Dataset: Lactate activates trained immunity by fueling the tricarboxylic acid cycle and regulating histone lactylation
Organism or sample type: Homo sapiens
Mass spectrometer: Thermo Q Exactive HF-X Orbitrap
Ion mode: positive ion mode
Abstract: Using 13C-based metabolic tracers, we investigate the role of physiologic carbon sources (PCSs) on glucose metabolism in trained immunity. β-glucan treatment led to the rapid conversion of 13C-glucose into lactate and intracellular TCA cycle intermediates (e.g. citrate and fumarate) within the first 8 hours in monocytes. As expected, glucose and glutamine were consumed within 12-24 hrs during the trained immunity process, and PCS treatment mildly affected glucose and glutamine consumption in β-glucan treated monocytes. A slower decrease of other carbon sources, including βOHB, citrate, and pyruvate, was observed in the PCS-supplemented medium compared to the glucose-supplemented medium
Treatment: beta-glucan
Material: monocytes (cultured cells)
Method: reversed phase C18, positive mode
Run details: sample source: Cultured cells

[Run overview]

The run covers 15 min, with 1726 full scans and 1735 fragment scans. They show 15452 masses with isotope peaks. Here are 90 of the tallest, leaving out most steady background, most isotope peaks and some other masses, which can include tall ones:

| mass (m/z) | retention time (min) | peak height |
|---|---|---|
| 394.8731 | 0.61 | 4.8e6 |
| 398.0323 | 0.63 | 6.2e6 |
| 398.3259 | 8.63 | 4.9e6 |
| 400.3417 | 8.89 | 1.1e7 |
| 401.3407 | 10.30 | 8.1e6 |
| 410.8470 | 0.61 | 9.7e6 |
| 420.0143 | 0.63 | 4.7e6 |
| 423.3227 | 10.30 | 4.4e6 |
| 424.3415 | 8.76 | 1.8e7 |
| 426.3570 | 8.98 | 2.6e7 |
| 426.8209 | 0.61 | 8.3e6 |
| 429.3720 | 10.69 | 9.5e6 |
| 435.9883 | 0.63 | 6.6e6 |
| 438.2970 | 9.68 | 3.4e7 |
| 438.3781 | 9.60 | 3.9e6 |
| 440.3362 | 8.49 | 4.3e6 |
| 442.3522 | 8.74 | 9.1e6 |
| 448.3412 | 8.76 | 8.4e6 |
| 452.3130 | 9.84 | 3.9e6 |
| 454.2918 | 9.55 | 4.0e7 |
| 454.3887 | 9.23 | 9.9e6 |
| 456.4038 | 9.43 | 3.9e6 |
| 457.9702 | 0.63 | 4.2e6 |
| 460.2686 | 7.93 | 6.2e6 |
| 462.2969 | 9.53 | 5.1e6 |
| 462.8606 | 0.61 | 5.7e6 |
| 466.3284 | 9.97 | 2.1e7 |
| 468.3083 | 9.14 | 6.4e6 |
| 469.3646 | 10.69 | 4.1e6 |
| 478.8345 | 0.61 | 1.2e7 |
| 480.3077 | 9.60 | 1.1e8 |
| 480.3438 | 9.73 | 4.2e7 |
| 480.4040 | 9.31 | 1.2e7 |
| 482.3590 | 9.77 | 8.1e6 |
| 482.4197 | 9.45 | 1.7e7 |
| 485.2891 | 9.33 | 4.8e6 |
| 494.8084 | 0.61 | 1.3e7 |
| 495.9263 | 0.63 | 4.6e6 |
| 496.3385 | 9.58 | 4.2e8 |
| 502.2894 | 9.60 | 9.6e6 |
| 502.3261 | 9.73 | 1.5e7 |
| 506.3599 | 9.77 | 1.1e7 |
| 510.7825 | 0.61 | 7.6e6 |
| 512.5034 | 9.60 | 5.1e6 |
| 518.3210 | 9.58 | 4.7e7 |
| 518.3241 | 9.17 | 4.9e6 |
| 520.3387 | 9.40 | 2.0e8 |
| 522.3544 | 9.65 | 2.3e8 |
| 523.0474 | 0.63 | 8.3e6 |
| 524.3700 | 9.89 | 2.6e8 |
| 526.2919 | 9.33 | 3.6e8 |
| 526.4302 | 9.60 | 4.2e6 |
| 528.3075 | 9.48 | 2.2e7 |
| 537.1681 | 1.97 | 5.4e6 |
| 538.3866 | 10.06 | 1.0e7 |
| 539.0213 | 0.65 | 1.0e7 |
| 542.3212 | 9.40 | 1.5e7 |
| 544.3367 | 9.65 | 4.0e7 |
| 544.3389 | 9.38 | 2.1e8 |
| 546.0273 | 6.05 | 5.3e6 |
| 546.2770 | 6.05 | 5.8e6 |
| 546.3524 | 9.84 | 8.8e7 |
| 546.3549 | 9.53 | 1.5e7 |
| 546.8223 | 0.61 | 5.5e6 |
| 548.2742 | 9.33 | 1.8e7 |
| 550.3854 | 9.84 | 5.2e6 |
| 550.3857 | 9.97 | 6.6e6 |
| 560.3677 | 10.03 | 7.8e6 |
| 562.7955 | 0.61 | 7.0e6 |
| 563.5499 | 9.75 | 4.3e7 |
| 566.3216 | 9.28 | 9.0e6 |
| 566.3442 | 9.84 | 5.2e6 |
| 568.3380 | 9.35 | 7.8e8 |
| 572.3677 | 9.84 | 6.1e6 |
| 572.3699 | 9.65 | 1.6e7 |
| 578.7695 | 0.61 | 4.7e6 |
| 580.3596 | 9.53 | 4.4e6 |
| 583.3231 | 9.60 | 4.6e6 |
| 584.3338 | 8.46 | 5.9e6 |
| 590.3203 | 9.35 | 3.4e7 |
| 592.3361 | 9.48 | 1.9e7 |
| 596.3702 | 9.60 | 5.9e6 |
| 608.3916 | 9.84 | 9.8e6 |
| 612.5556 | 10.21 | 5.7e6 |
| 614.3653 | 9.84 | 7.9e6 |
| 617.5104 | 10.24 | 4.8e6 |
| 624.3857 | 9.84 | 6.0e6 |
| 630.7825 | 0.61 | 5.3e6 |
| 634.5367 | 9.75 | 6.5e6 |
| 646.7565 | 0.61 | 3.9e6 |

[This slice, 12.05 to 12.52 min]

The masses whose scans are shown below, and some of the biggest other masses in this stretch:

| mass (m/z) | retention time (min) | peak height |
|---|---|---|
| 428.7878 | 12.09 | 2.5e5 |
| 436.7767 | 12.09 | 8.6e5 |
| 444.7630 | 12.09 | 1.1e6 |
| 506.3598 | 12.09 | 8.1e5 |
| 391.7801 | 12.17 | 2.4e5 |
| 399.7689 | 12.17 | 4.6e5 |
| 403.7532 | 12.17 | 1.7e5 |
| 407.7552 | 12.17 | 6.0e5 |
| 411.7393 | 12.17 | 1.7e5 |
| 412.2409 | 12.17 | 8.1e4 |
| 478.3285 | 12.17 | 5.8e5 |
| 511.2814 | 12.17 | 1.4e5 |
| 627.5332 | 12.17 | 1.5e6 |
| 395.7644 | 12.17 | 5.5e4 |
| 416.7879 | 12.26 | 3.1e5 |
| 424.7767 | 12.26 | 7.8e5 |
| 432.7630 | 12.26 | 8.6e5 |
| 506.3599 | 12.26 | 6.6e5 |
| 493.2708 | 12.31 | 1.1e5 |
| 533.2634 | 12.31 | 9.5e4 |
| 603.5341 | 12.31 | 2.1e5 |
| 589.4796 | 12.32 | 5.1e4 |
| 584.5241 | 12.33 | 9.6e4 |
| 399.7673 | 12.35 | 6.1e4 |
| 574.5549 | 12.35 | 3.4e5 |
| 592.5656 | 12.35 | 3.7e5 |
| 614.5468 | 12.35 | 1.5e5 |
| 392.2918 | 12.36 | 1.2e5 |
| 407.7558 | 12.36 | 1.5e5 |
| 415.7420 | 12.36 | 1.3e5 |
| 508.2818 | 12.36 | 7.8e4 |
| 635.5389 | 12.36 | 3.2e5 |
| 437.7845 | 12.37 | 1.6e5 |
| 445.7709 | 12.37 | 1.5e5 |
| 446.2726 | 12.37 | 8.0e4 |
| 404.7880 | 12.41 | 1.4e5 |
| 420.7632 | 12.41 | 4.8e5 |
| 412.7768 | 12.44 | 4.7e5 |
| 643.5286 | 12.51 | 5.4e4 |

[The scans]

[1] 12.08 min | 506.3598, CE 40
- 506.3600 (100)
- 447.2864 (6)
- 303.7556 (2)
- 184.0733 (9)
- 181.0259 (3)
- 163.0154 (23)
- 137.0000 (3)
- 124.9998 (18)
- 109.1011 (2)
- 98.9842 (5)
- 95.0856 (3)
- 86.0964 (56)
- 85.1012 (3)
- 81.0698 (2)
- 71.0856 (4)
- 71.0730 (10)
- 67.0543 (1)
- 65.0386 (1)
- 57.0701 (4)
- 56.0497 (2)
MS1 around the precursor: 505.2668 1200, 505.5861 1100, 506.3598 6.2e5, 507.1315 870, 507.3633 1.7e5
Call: Composition C26H53NO6P+; not identified further. Likely class: Glycerophospholipids.
Peaks: 57.0701 C4H9+; 71.0856 C5H11+; 85.1012 C6H13+; 86.0964 C5H12N+; 95.0856 C7H11+; 98.9842 H4O4P+; 124.9998 C2H6O4P+; 137.0000 C3H6O4P+; 163.0154 C5H8O4P+; 181.0259 C5H10O5P+; 447.2864 C23H44O6P+ (C3H9N lost); 506.3600 C26H53NO6P+ precursor

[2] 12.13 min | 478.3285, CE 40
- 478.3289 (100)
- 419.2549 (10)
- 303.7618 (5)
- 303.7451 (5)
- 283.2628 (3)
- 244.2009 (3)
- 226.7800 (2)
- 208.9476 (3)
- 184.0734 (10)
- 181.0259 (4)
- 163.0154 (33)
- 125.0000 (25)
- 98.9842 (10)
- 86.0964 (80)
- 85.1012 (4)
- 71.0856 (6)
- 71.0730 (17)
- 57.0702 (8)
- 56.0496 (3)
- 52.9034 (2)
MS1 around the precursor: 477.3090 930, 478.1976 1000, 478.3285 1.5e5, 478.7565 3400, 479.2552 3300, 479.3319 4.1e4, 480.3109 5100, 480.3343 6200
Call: Likely the lipid LPC 16:0 (C24H50NO7P, [M+H-H2O]+).
Peaks: 56.0496 C3H6N+; 57.0702 C4H9+; 71.0856 C5H11+; 85.1012 C6H13+; 86.0964 C5H12N+; 98.9842 H4O4P+; 125.0000 C2H6O4P+; 163.0154 C5H8O4P+; 181.0259 C5H10O5P+; 419.2549 C21H40O6P+ (C3H9N lost); 478.3289 C24H49NO6P+ precursor

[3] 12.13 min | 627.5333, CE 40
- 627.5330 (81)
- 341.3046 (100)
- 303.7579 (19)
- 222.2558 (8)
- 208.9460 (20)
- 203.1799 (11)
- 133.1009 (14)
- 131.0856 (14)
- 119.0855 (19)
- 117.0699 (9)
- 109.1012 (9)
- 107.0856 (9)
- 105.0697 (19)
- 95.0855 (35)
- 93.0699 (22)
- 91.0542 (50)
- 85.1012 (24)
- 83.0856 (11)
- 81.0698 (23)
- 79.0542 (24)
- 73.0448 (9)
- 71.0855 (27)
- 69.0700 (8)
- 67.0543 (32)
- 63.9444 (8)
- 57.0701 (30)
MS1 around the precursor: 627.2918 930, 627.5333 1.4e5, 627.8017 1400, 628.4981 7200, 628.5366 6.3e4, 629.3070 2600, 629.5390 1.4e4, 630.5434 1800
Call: Ion formula probably C41H71O4+.
Peaks: 57.0701 C4H9+; 67.0543 C5H7+; 69.0700 C5H9+; 71.0855 C5H11+; 79.0542 C6H7+; 81.0698 C6H9+; 83.0856 C6H11+; 85.1012 C6H13+; 91.0542 C7H7+; 93.0699 C7H9+; 95.0855 C7H11+; 105.0697 C8H9+; 107.0856 C8H11+; 109.1012 C8H13+; 117.0699 C9H9+; 119.0855 C9H11+; 131.0856 C10H11+; 133.1009 C10H13+; 203.1799 C15H23+; 341.3046 C21H41O3+; 627.5330 C41H71O4+ precursor

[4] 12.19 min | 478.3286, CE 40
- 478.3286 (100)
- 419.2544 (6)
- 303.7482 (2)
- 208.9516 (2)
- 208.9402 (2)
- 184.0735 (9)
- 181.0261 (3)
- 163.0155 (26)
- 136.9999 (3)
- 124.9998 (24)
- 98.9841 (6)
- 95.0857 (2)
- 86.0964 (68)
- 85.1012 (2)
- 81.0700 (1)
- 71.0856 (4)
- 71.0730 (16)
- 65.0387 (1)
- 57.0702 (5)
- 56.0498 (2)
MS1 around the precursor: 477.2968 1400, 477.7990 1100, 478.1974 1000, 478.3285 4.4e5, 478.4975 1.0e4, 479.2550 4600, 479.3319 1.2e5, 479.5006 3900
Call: Likely the lipid LPC 16:0 (C24H50NO7P, [M+H-H2O]+).
Peaks: 57.0702 C4H9+; 71.0856 C5H11+; 86.0964 C5H12N+; 98.9841 H4O4P+; 124.9998 C2H6O4P+; 136.9999 C3H6O4P+; 163.0155 C5H8O4P+; 181.0261 C5H10O5P+; 419.2544 C21H40O6P+ (C3H9N lost); 478.3286 C24H49NO6P+ precursor

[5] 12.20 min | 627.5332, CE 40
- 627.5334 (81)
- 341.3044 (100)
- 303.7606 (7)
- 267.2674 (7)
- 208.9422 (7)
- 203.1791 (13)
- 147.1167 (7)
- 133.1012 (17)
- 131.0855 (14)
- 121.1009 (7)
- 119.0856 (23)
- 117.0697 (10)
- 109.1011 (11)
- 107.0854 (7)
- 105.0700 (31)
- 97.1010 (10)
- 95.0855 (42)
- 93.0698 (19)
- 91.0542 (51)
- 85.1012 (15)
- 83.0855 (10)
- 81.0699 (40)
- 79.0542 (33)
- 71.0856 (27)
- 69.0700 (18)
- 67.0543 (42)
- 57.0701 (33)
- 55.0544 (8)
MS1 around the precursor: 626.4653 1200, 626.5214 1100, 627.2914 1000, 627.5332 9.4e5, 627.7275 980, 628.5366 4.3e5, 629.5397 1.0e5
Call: Ion formula probably C41H71O4+.
Peaks: 55.0544 C4H7+; 57.0701 C4H9+; 67.0543 C5H7+; 69.0700 C5H9+; 71.0856 C5H11+; 79.0542 C6H7+; 81.0699 C6H9+; 83.0855 C6H11+; 85.1012 C6H13+; 91.0542 C7H7+; 93.0698 C7H9+; 95.0855 C7H11+; 97.1010 C7H13+; 105.0700 C8H9+; 107.0854 C8H11+; 109.1011 C8H13+; 117.0697 C9H9+; 119.0856 C9H11+; 121.1009 C9H13+; 131.0855 C10H11+; 133.1012 C10H13+; 147.1167 C11H15+; 203.1791 C15H23+; 267.2674 C18H35O+; 341.3044 C21H41O3+; 627.5334 C41H71O4+ precursor

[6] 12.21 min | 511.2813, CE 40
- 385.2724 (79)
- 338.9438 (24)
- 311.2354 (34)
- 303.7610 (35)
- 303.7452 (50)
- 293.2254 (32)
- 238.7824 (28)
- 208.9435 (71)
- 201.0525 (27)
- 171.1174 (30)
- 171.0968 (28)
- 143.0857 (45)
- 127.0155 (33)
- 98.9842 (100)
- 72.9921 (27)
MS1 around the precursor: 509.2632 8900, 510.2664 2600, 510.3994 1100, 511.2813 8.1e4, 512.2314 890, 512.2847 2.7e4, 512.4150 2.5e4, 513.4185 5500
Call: Fragments with one fitting formula: 171.1174 C13H15+, 143.0857 C11H11+, 72.9921 C2HO3+. No formula scored well. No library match.

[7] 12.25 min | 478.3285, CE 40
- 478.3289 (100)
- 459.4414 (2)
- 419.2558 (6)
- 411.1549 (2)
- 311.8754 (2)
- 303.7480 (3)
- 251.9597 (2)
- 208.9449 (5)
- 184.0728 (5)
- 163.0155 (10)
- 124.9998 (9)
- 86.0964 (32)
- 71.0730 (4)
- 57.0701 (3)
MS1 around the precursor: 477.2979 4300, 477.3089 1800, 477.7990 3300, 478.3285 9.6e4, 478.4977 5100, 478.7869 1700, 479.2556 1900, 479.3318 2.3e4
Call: Likely the lipid LPC 16:0 (C24H50NO7P, [M+H-H2O]+).
Peaks: 57.0701 C4H9+; 86.0964 C5H12N+; 124.9998 C2H6O4P+; 163.0155 C5H8O4P+; 419.2558 C21H40O6P+ (C3H9N lost); 478.3289 C24H49NO6P+ precursor

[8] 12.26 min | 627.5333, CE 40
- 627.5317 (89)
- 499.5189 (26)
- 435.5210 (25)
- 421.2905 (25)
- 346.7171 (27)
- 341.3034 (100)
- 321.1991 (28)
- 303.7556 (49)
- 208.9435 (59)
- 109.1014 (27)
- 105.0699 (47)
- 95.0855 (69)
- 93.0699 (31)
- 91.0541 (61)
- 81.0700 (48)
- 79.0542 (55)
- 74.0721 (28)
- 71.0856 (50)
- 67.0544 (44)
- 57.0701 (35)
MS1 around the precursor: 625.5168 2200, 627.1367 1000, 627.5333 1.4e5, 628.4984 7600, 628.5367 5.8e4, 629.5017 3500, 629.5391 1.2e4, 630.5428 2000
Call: Ion formula probably C41H71O4+. The call may need more than this one scan.
Peaks: 57.0701 C4H9+; 67.0544 C5H7+; 71.0856 C5H11+; 79.0542 C6H7+; 81.0700 C6H9+; 91.0541 C7H7+; 93.0699 C7H9+; 95.0855 C7H11+; 105.0699 C8H9+; 109.1014 C8H13+; 627.5317 C41H71O4+ precursor

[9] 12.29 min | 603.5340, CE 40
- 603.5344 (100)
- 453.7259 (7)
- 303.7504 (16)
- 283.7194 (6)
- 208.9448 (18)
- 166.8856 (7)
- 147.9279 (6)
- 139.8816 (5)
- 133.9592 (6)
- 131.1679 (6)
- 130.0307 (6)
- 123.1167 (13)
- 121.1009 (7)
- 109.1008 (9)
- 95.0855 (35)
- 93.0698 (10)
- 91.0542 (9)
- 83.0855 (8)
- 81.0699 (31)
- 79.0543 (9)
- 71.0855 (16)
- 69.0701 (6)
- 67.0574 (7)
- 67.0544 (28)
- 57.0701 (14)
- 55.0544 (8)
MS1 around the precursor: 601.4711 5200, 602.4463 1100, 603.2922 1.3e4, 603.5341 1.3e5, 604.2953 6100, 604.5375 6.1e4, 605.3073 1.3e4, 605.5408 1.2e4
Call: Ion formula probably C39H71O4+.
Peaks: 55.0544 C4H7+; 57.0701 C4H9+; 67.0544 C5H7+; 69.0701 C5H9+; 71.0855 C5H11+; 79.0543 C6H7+; 81.0699 C6H9+; 83.0855 C6H11+; 91.0542 C7H7+; 93.0698 C7H9+; 95.0855 C7H11+; 109.1008 C8H13+; 121.1009 C9H13+; 123.1167 C9H15+; 603.5344 C39H71O4+ precursor

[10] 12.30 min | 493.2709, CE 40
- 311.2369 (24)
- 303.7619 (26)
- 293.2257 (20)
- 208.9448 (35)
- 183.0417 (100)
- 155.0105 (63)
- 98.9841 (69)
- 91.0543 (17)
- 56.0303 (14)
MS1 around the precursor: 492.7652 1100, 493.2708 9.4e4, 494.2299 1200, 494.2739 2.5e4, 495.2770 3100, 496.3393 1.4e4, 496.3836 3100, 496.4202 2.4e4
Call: Ranked ion formulas (unconfirmed): C27H42O6P+, score 0.67. Top candidate: [M+H]+ of C27H41O6P. Assuming C27H42O6P+: fragments: 311.2369 C22H31O+, 293.2257 C22H29+, 183.0417 C5H12O5P+, 155.0105 C3H8O5P+, 98.9841 H4O4P+, 91.0543 C7H7+. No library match.

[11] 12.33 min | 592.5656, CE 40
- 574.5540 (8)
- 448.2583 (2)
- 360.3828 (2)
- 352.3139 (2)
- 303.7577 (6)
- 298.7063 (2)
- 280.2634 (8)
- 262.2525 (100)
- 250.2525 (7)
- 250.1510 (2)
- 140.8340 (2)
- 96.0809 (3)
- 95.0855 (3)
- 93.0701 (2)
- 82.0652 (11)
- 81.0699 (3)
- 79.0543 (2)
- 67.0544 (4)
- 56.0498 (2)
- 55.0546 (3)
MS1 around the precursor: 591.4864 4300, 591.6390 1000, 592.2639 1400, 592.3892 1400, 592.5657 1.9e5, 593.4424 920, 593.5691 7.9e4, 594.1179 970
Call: A weak lead: Cer 38:2;O2, C38H73NO3, [M+H]+.
Peaks: 82.0652 C5H8N+; 250.2525 C17H32N+; 262.2525 C18H32N+; 280.2634 C18H34NO+; 574.5540 C38H72NO2+ (H2O lost)

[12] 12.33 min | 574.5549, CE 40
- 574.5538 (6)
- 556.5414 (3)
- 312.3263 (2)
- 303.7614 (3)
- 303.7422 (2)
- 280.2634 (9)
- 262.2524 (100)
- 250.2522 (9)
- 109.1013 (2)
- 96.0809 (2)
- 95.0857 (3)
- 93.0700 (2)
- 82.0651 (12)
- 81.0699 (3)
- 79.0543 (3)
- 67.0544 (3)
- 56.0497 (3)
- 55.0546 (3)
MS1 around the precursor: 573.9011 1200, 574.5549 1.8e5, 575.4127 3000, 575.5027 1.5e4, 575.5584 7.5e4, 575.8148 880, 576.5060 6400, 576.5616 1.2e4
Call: Appears at about the same time as scan 11, and together they fit one molecule, C38H73NO3, as [M+H]+ there and [M+H-H2O]+ here. Likely the lipid Cer 38:2;O2 (C38H73NO3, [M+H-H2O]+).
Peaks: 82.0651 C5H8N+; 250.2522 C17H32N+; 262.2524 C18H32N+; 280.2634 C18H34NO+; 574.5538 C38H72NO2+ precursor

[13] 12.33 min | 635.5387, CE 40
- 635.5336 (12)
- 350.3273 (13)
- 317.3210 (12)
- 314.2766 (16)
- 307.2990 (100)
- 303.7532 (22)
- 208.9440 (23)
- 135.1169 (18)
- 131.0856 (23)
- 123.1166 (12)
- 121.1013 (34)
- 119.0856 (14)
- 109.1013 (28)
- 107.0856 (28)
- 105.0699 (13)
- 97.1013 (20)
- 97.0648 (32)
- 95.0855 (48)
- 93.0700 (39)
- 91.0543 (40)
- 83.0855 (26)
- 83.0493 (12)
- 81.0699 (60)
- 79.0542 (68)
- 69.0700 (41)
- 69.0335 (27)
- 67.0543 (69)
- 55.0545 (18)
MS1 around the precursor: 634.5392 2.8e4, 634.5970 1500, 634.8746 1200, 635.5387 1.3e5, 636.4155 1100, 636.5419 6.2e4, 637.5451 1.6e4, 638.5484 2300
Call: Ion formula probably C43H71O3+.
Peaks: 55.0545 C4H7+; 67.0543 C5H7+; 69.0335 C4H5O+; 69.0700 C5H9+; 79.0542 C6H7+; 81.0699 C6H9+; 83.0493 C5H7O+; 83.0855 C6H11+; 91.0543 C7H7+; 93.0700 C7H9+; 95.0855 C7H11+; 97.0648 C6H9O+; 97.1013 C7H13+; 105.0699 C8H9+; 107.0856 C8H11+; 109.1013 C8H13+; 119.0856 C9H11+; 121.1013 C9H13+; 123.1166 C9H15+; 131.0856 C10H11+; 135.1169 C10H15+; 307.2990 C21H39O+; 317.3210 C23H41+; 635.5336 C43H71O3+ precursor

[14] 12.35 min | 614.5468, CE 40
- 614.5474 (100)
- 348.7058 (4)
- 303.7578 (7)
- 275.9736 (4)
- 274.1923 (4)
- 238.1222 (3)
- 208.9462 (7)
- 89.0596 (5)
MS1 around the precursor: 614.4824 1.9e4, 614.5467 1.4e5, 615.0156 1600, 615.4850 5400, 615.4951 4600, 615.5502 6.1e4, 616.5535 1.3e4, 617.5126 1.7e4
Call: Elutes with scan 11, and the two masses fit one molecule, C38H73NO3, as [M+H]+ there and [M+Na]+ here. So this ion is probably C38H73NNaO3+.

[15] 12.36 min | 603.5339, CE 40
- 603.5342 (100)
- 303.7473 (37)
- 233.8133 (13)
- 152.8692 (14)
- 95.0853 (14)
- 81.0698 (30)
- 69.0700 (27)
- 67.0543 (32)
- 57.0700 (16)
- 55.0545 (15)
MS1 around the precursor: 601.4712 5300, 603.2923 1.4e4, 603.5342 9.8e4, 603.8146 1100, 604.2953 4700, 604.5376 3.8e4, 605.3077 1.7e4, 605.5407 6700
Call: Ion formula probably C39H71O4+.
Peaks: 55.0545 C4H7+; 57.0700 C4H9+; 67.0543 C5H7+; 69.0700 C5H9+; 81.0698 C6H9+; 95.0853 C7H11+; 603.5342 C39H71O4+ precursor

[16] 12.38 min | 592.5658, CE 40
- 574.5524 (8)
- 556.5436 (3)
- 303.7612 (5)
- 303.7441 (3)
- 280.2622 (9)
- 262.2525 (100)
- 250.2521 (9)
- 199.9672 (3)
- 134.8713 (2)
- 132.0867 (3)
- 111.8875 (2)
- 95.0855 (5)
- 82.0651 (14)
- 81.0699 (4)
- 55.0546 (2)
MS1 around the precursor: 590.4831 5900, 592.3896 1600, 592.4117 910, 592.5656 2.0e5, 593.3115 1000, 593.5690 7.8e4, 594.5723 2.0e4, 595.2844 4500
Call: Appears at about the same time as scan 12, and the two masses fit one molecule, C38H73NO3, as [M+H-H2O]+ there and [M+H]+ here. A weak lead: Cer 38:2;O2, C38H73NO3, [M+H]+.
Peaks: 82.0651 C5H8N+; 95.0855 C7H11+; 250.2521 C17H32N+; 262.2525 C18H32N+

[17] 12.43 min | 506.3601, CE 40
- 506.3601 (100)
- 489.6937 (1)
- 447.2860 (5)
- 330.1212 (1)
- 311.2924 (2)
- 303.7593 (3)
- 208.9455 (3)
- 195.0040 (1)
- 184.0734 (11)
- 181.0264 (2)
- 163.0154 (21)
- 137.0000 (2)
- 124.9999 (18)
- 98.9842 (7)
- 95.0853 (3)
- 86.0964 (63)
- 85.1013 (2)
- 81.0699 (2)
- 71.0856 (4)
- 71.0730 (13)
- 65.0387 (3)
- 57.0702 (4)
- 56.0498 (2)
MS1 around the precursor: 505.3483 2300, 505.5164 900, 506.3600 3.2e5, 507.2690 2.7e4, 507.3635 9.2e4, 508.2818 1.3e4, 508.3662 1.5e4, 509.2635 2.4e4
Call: Composition C26H53NO6P+; not identified further. Likely class: Glycerophospholipids.
Peaks: 57.0702 C4H9+; 65.0387 C5H5+; 71.0856 C5H11+; 86.0964 C5H12N+; 95.0853 C7H11+; 98.9842 H4O4P+; 124.9999 C2H6O4P+; 163.0154 C5H8O4P+; 447.2860 C23H44O6P+ (C3H9N lost); 506.3601 C26H53NO6P+ precursor

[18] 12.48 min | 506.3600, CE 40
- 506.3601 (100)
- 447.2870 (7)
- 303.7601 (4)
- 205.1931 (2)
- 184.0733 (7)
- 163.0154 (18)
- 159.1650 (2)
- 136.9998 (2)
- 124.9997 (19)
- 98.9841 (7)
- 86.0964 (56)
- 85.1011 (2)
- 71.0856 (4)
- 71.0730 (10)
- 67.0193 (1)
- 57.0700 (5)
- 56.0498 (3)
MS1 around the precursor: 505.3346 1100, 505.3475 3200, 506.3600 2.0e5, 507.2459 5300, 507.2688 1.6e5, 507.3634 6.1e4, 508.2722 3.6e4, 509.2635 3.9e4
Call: Composition C26H53NO6P+; not identified further. Likely class: Glycerophospholipids.
Peaks: 56.0498 C3H6N+; 57.0700 C4H9+; 71.0856 C5H11+; 86.0964 C5H12N+; 98.9841 H4O4P+; 124.9997 C2H6O4P+; 136.9998 C3H6O4P+; 163.0154 C5H8O4P+; 447.2870 C23H44O6P+ (C3H9N lost); 506.3601 C26H53NO6P+ precursor

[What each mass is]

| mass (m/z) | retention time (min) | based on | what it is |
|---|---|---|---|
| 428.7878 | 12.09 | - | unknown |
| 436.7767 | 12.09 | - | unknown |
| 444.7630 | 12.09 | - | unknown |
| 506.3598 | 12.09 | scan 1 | C26H53NO6P+ |
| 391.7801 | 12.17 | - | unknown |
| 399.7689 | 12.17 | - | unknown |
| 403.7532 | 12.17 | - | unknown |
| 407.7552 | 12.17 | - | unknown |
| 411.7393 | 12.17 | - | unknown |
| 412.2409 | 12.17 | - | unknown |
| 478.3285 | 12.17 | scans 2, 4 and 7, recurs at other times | likely LPC 16:0, C24H50NO7P [M+H-H2O]+ (perhaps background, or a peak's tail) |
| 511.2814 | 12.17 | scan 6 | unknown |
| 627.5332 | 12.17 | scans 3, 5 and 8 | tentatively C41H71O4+ |
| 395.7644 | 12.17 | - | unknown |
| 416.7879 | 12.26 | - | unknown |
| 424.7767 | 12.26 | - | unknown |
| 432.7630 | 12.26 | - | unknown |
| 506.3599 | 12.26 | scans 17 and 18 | C26H53NO6P+ |
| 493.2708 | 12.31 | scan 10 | unknown |
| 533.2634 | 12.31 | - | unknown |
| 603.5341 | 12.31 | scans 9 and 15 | tentatively C39H71O4+ |
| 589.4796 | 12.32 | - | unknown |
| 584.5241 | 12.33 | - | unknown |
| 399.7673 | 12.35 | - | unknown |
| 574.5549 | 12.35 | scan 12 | likely Cer 38:2;O2, C38H73NO3 [M+H-H2O]+ |
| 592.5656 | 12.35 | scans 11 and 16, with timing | probably [M+H]+ of the molecule that gives 574.5549 (likely Cer 38:2;O2) |
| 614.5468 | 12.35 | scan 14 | probably C38H73NNaO3+ |
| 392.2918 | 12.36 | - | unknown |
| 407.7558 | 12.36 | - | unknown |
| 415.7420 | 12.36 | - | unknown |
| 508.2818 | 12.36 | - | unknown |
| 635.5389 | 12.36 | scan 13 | tentatively C43H71O3+ |
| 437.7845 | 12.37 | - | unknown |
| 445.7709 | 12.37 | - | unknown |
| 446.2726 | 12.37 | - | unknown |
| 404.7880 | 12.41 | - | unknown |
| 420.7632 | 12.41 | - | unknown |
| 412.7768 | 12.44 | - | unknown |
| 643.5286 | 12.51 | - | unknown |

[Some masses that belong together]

- At 12.35 min, 2 masses probably come from one molecule, likely Cer 38:2;O2 (C38H73NO3): 574.5549 [M+H-H2O]+ and 592.5656 [M+H]+.